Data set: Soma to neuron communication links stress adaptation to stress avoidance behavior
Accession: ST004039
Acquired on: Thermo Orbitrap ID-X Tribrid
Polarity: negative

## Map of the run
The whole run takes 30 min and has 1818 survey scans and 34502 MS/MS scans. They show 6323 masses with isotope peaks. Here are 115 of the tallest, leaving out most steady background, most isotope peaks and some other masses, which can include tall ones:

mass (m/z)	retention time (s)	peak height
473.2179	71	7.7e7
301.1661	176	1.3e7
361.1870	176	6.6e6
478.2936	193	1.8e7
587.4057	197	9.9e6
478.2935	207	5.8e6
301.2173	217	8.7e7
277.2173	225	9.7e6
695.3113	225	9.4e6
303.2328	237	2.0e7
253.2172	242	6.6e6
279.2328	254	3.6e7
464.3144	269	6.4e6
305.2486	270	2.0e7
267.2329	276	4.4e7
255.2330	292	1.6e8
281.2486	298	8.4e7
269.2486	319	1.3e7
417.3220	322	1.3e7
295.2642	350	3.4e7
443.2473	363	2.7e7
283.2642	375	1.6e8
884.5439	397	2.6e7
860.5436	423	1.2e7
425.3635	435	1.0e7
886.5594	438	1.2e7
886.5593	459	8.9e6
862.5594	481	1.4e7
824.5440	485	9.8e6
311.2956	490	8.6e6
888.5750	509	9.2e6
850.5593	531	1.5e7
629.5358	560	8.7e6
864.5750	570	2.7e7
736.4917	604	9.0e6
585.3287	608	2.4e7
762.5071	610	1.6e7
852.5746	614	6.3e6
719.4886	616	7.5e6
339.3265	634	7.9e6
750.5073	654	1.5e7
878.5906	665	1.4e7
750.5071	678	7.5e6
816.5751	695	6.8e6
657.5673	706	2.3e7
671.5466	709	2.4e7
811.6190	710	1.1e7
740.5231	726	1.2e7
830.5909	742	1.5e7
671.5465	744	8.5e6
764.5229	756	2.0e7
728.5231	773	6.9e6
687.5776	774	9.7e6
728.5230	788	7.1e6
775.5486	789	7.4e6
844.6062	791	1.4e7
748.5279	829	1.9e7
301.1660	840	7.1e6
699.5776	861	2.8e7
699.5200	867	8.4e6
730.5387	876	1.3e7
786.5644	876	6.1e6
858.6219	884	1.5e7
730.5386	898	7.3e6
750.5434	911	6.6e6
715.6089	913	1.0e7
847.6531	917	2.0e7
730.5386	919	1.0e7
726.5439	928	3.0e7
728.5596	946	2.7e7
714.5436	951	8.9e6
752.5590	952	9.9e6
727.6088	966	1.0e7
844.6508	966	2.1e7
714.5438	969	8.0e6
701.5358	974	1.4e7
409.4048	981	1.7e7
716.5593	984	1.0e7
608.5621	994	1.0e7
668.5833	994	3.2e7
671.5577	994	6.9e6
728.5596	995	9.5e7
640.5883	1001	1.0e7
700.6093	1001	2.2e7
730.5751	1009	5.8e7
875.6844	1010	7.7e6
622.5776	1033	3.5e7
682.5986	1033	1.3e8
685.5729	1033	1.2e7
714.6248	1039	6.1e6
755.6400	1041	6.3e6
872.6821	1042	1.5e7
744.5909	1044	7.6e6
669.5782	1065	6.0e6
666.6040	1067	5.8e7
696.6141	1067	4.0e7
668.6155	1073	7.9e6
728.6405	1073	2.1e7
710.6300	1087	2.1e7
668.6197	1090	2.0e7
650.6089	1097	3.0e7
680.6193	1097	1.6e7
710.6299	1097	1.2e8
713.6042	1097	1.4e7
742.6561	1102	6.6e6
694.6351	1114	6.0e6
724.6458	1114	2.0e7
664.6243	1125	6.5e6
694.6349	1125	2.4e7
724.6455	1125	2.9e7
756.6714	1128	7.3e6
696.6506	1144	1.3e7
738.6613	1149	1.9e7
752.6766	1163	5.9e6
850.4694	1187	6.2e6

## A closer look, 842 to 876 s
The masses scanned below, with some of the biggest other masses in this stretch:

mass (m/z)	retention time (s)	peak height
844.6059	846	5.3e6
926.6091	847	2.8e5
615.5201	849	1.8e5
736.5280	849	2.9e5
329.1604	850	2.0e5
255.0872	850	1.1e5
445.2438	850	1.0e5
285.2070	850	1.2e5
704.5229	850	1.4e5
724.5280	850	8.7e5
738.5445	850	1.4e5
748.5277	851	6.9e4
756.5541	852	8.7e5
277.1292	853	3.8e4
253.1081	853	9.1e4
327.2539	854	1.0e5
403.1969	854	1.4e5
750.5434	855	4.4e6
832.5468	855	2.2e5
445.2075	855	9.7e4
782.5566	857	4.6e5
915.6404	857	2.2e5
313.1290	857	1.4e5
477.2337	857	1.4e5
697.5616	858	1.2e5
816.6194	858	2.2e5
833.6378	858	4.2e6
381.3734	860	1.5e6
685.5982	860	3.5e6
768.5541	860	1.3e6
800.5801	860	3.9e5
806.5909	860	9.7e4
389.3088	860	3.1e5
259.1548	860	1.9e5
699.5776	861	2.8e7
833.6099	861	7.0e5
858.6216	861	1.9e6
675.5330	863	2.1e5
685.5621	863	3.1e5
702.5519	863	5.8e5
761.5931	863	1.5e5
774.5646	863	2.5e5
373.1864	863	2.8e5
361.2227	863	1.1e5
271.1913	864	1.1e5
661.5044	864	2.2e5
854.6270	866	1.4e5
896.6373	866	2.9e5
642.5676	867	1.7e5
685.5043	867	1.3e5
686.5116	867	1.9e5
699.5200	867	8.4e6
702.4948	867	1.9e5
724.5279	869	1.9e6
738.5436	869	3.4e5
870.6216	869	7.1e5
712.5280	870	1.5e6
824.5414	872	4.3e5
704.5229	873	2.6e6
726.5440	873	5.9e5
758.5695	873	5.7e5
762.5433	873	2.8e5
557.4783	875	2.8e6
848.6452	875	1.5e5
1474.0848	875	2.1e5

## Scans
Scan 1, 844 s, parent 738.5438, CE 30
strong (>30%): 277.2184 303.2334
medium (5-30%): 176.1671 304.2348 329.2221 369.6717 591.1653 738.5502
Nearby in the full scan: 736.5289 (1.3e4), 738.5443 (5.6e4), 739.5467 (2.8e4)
C42H77NO7P-; most likely C42H78NO7P as [M-H]-. No structure assigned. Confidence 0.96. Likely class: Glycerophospholipids.
Fragment ions: 303.2334: C20H31O2-; 738.5502: precursor

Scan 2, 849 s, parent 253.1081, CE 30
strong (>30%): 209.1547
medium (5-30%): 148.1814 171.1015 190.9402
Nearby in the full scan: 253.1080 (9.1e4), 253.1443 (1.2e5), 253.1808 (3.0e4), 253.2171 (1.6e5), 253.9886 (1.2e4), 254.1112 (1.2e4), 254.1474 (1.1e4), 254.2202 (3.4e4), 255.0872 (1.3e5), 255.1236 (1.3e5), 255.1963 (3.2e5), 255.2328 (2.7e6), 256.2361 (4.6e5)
Tentative composition C13H17O5-. This ion alone may not settle the call. The spectrum may be mixed.

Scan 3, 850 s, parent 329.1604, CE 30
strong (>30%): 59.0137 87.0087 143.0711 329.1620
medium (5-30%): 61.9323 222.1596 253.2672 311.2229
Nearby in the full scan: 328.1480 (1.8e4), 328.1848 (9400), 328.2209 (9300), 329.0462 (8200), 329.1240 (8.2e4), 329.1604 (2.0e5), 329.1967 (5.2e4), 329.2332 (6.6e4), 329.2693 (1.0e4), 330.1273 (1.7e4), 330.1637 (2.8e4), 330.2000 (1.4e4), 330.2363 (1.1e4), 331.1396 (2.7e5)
Tentative composition C16H25O7-. This scan alone may not settle the call. Confidence 0.87. The spectrum may be mixed.
Fragment ions: 59.0137: C2H3O2-; 87.0087: C3H3O3-; 143.0711: C7H11O3-; 329.1620: precursor

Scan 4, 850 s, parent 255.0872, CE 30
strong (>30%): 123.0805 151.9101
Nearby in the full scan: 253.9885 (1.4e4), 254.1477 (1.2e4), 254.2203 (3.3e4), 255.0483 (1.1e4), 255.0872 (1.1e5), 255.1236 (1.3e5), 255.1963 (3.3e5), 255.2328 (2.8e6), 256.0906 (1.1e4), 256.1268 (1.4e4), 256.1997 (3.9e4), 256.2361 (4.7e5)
Tentative composition C12H15O6-. This scan alone may not settle the call. The spectrum may be mixed.

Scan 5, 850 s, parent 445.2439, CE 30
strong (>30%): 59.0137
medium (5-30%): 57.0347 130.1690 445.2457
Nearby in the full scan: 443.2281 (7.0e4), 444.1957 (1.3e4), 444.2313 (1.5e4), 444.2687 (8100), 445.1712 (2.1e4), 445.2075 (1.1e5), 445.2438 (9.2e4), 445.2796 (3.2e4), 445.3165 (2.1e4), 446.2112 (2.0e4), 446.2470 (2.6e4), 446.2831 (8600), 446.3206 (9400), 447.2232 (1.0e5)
Ion formula C22H37O9-; adduct and structure open. This scan alone may not settle the call. Confidence 0.91. The spectrum may be mixed.
Fragment ions: 57.0347: C3H5O-; 59.0137: C2H3O2-; 445.2457: precursor

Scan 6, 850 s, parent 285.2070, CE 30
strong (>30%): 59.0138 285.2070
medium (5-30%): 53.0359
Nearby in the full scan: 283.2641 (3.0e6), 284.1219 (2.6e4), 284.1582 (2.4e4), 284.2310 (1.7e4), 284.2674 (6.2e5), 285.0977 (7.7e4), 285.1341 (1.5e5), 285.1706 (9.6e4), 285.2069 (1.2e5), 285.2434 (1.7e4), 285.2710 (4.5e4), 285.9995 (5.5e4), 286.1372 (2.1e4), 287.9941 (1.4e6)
Ion formula C16H29O4-; adduct and structure open. This scan alone may not settle the call. Confidence 0.97. The spectrum may be mixed.
Fragment ions: 59.0138: C2H3O2-; 285.2070: precursor

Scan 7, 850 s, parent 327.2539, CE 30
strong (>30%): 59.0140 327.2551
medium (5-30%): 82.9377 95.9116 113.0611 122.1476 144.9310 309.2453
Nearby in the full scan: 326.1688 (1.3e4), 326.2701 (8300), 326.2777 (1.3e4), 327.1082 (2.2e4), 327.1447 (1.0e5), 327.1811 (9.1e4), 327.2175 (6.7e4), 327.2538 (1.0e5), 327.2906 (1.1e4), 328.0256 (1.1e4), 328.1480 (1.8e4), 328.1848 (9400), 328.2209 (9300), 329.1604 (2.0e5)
Ion formula C19H35O4-; adduct and structure open. This scan alone may not settle the call. The spectrum may be mixed.

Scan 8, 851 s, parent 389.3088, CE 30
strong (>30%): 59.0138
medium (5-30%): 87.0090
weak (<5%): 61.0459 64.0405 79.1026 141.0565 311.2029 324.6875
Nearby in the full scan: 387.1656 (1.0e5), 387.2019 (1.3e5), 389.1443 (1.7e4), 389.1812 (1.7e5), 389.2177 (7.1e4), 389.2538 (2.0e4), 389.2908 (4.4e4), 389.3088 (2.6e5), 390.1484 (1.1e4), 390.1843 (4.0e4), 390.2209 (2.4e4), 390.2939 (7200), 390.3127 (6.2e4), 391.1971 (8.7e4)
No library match. Tentative formulas, best first: C22H45O3S- 0.24. The spectrum may be mixed.

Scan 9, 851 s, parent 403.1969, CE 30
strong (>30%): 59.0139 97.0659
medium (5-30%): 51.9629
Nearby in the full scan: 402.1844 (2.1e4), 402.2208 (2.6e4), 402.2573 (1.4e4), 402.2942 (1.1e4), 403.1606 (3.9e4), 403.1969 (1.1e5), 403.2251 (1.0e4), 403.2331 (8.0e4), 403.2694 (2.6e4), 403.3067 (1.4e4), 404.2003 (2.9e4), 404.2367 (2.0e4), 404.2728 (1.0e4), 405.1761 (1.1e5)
Tentative composition C19H31O9-. Confidence 0.85. The spectrum may be mixed.
Fragment ions: 59.0139: C2H3O2-; 97.0659: C6H9O-

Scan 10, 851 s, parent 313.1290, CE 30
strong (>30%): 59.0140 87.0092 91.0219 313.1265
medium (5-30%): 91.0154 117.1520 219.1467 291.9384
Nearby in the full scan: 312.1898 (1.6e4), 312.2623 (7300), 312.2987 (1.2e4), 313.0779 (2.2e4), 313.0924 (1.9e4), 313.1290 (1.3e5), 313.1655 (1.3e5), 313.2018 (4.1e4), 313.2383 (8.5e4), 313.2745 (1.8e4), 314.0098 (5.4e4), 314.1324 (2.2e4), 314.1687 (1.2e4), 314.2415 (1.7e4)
Tentative composition C15H21O7-. This scan alone may not settle the call. The spectrum may be mixed.

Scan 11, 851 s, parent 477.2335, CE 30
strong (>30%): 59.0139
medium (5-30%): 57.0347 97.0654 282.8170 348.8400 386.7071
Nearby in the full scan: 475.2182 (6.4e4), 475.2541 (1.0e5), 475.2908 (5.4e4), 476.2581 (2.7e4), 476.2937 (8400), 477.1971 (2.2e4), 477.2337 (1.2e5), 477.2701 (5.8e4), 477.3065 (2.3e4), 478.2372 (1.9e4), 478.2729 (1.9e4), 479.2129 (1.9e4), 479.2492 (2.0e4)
Tentative composition C22H37O11-. Confidence 0.57.
Fragment ions: 57.0347: C3H5O-; 59.0139: C2H3O2-; 97.0654: C6H9O-

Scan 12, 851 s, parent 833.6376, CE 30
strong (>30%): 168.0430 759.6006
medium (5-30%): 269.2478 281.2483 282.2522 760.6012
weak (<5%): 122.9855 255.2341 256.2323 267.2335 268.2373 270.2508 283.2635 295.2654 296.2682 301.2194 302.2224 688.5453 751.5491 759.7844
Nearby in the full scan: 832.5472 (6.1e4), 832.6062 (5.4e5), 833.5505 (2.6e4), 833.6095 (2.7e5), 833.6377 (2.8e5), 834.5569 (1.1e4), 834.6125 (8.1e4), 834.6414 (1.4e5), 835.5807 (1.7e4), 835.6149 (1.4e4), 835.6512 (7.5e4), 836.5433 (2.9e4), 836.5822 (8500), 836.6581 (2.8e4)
Likely the lipid SM 38:1;O3 (C43H87N2O7P, [M+CH3COO]-). Confidence 0.88. The spectrum may be mixed.
Fragment ions: 168.0430: C4H11NO4P-; 269.2478: C17H33O2-; 281.2483: C18H33O2-; 759.6006: C42H84N2O7P-

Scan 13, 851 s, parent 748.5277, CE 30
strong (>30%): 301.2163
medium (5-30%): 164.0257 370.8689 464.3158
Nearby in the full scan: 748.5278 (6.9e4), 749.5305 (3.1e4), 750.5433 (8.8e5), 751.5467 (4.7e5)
Ion formula C43H75NO7P-; adduct and structure open.

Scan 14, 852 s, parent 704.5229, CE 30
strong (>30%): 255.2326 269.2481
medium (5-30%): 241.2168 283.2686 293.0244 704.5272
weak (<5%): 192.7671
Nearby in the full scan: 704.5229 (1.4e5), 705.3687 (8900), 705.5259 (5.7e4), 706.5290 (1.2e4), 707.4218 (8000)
Ion formula C38H75NO8P-; adduct and structure open. Confidence 1.00. Likely class: Glycerophospholipids.
Fragment ions: 241.2168: C15H29O2-; 255.2326: C16H31O2-; 269.2481: C17H33O2-; 704.5272: precursor

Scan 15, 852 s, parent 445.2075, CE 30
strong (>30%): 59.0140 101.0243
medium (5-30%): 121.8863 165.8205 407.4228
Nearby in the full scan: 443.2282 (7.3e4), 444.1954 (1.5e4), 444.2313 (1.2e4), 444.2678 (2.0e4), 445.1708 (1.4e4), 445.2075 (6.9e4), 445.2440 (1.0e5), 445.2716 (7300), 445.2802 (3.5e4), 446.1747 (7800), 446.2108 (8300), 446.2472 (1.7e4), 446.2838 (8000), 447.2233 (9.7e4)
Tentative composition C21H33O10-. Confidence 0.59. The spectrum may be mixed.
Fragment ions: 59.0140: C2H3O2-; 101.0243: C4H5O3-

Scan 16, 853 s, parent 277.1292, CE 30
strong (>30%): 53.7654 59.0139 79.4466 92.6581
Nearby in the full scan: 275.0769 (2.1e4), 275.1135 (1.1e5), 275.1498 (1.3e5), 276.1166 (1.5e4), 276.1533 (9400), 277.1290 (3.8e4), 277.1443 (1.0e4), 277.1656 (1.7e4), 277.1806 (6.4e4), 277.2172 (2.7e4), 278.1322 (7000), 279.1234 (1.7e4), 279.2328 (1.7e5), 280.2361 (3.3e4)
Ion formula C12H21O7-; adduct and structure open. This scan alone may not settle the call. The spectrum may be mixed.

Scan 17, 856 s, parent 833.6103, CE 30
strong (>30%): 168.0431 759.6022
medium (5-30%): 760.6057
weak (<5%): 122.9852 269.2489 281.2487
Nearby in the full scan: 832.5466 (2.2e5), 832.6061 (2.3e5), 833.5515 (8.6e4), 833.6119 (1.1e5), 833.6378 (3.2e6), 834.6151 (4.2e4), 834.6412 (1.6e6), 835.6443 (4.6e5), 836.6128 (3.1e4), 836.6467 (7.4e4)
Tentative composition C45H87NO10P-. The selected precursor is its M+1 isotope peak. The spectrum may be mixed.

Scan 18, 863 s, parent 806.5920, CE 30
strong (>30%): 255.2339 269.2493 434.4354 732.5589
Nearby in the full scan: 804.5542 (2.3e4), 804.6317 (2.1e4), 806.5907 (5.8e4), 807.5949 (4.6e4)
[M+CH3COO]- of PC 33:0, C41H82NO8P. Confidence 0.94.
Fragment ions: 255.2339: C16H31O2-; 269.2493: C17H33O2-

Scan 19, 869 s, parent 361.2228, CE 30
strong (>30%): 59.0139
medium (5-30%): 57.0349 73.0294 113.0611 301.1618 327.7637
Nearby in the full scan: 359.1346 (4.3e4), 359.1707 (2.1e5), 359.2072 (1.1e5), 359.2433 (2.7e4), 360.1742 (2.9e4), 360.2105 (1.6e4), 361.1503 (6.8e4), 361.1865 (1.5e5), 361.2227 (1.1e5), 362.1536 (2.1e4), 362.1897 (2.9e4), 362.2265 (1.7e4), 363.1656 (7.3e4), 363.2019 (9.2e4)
Ion formula C18H33O7-; adduct and structure open. Confidence 0.99.
Fragment ions: 57.0349: C3H5O-; 59.0139: C2H3O2-; 73.0294: C3H5O2-; 113.0611: C6H9O2-

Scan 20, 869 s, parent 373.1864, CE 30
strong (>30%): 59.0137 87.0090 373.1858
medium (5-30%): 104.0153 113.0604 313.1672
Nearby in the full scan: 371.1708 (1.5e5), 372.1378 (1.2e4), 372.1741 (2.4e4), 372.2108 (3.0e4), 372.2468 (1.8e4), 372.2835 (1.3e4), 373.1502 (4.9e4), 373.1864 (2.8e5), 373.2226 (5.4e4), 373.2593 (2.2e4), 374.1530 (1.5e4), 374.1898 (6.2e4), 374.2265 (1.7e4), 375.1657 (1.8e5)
Ion formula C18H29O8-; adduct and structure open. Confidence 0.98.
Fragment ions: 59.0137: C2H3O2-; 87.0090: C3H3O3-; 113.0604: C6H9O2-; 373.1858: precursor

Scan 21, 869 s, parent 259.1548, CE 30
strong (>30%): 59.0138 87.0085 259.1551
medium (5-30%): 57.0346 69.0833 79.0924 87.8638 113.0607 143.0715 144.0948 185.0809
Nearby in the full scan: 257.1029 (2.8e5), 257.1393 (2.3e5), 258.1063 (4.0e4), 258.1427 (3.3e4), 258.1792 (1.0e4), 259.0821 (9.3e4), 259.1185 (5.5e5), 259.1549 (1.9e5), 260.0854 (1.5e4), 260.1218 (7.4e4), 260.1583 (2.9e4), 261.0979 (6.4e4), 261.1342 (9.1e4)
Ion formula C13H23O5-; adduct and structure open. Confidence 0.99.
Fragment ions: 57.0346: C3H5O-; 59.0138: C2H3O2-; 87.0085: C3H3O3-; 113.0607: C6H9O2-; 143.0715: C7H11O3-; 144.0948: C11H12-•; 259.1551: precursor

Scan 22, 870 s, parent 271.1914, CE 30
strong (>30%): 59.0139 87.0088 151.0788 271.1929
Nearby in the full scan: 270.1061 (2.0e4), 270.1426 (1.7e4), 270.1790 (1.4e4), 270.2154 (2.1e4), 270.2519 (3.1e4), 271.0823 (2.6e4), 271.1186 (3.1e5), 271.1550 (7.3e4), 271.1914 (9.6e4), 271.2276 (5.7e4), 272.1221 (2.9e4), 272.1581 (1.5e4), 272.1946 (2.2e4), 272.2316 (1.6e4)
Ion formula C15H27O4-; adduct and structure open. Confidence 0.93.
Fragment ions: 59.0139: C2H3O2-; 87.0088: C3H3O3-; 271.1929: precursor

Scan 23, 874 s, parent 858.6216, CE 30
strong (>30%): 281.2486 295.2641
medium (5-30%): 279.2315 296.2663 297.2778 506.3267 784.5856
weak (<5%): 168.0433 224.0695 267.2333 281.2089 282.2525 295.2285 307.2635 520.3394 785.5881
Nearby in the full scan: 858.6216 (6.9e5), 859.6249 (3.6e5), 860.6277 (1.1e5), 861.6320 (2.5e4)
Fragments are those of a phosphatidylcholine. Mass fits PC 18:1_19:1, C45H86NO8P, as [M+CH3COO]-.
Fragment ions: 281.2486: C18H33O2-; 295.2641: C19H35O2-; 506.3267: C25H49NO7P-; 784.5856: C44H83NO8P-

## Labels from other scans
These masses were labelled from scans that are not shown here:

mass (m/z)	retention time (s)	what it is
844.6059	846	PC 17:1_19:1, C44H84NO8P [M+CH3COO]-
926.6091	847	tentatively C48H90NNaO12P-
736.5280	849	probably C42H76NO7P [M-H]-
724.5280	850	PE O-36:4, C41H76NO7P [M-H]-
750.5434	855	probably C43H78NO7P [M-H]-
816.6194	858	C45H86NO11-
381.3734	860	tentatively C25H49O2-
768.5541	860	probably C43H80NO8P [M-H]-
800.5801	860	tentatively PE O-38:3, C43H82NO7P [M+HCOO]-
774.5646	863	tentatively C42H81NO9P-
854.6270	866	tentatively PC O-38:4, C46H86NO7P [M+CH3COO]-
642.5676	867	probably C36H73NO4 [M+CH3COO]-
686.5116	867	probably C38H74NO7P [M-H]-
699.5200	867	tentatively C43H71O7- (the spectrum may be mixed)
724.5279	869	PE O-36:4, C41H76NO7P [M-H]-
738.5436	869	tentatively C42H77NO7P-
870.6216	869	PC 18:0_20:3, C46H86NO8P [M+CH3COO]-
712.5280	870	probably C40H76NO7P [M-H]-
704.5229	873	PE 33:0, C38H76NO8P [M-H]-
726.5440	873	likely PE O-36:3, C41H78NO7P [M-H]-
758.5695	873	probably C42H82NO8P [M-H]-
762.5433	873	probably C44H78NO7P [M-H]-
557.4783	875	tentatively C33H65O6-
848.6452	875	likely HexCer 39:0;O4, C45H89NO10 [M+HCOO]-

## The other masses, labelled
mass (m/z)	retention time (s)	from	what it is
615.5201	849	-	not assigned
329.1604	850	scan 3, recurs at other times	tentatively C16H25O7- (the spectrum may be mixed) (perhaps background, or a peak's tail)
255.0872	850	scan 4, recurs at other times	tentatively C12H15O6- (the spectrum may be mixed) (perhaps background, or a peak's tail)
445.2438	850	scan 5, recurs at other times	probably C22H37O9- (the spectrum may be mixed) (perhaps background, or a peak's tail)
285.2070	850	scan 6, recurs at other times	probably C16H29O4- (the spectrum may be mixed) (perhaps background, or a peak's tail)
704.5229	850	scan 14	C38H75NO8P-
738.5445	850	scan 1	probably C42H78NO7P [M-H]-
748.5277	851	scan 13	probably C43H75NO7P-
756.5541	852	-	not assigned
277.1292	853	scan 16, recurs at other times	probably C12H21O7- (the spectrum may be mixed) (perhaps background, or a peak's tail)
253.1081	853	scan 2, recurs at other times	tentatively C13H17O5- (the spectrum may be mixed) (perhaps background, or a peak's tail)
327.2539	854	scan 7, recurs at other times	probably C19H35O4- (the spectrum may be mixed) (perhaps background, or a peak's tail)
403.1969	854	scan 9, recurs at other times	tentatively C19H31O9- (the spectrum may be mixed) (perhaps background, or a peak's tail)
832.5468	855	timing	probably [M-H+CH3COONa]- of the molecule that gives 750.5434 (C43H78NO7P)
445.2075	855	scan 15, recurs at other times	tentatively C21H33O10- (the spectrum may be mixed) (perhaps background, or a peak's tail)
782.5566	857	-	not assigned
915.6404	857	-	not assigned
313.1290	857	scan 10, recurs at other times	tentatively C15H21O7- (the spectrum may be mixed) (perhaps background, or a peak's tail)
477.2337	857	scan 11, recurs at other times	tentatively C22H37O11- (perhaps background, or a peak's tail)
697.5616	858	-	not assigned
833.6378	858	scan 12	likely SM 38:1;O3, C43H87N2O7P [M+CH3COO]- (the spectrum may be mixed)
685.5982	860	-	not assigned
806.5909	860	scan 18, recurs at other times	PC 33:0, C41H82NO8P [M+CH3COO]- (perhaps background, or a peak's tail)
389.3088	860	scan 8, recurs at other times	not assigned (perhaps background, or a peak's tail)
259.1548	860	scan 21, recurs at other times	C13H23O5- (perhaps background, or a peak's tail)
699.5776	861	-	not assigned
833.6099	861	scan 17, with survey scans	probably an isotope peak of 832.6063
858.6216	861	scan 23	PC 18:1_19:1, C45H86NO8P [M+CH3COO]-
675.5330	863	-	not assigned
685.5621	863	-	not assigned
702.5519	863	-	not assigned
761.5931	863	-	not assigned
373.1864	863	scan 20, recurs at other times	C18H29O8- (perhaps background, or a peak's tail)
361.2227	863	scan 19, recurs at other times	C18H33O7- (perhaps background, or a peak's tail)
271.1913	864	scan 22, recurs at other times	C15H27O4- (perhaps background, or a peak's tail)
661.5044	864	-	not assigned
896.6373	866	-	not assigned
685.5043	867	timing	probably [M+HCOO]- of the molecule that gives 699.5200 (tentatively C41H68O5)
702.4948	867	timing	probably [M+NO3]- of the molecule that gives 699.5200 (tentatively C41H68O5)
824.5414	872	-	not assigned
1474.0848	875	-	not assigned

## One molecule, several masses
- At 855 s, 2 masses probably come from one molecule, C43H78NO7P: 750.5434 [M-H]- and 832.5468 [M-H+CH3COONa]-.
- At 867 s, 3 masses probably come from one molecule, C41H68O5: 699.5200 [M+CH3COO]-, 685.5043 [M+HCOO]- and 702.4948 [M+NO3]-.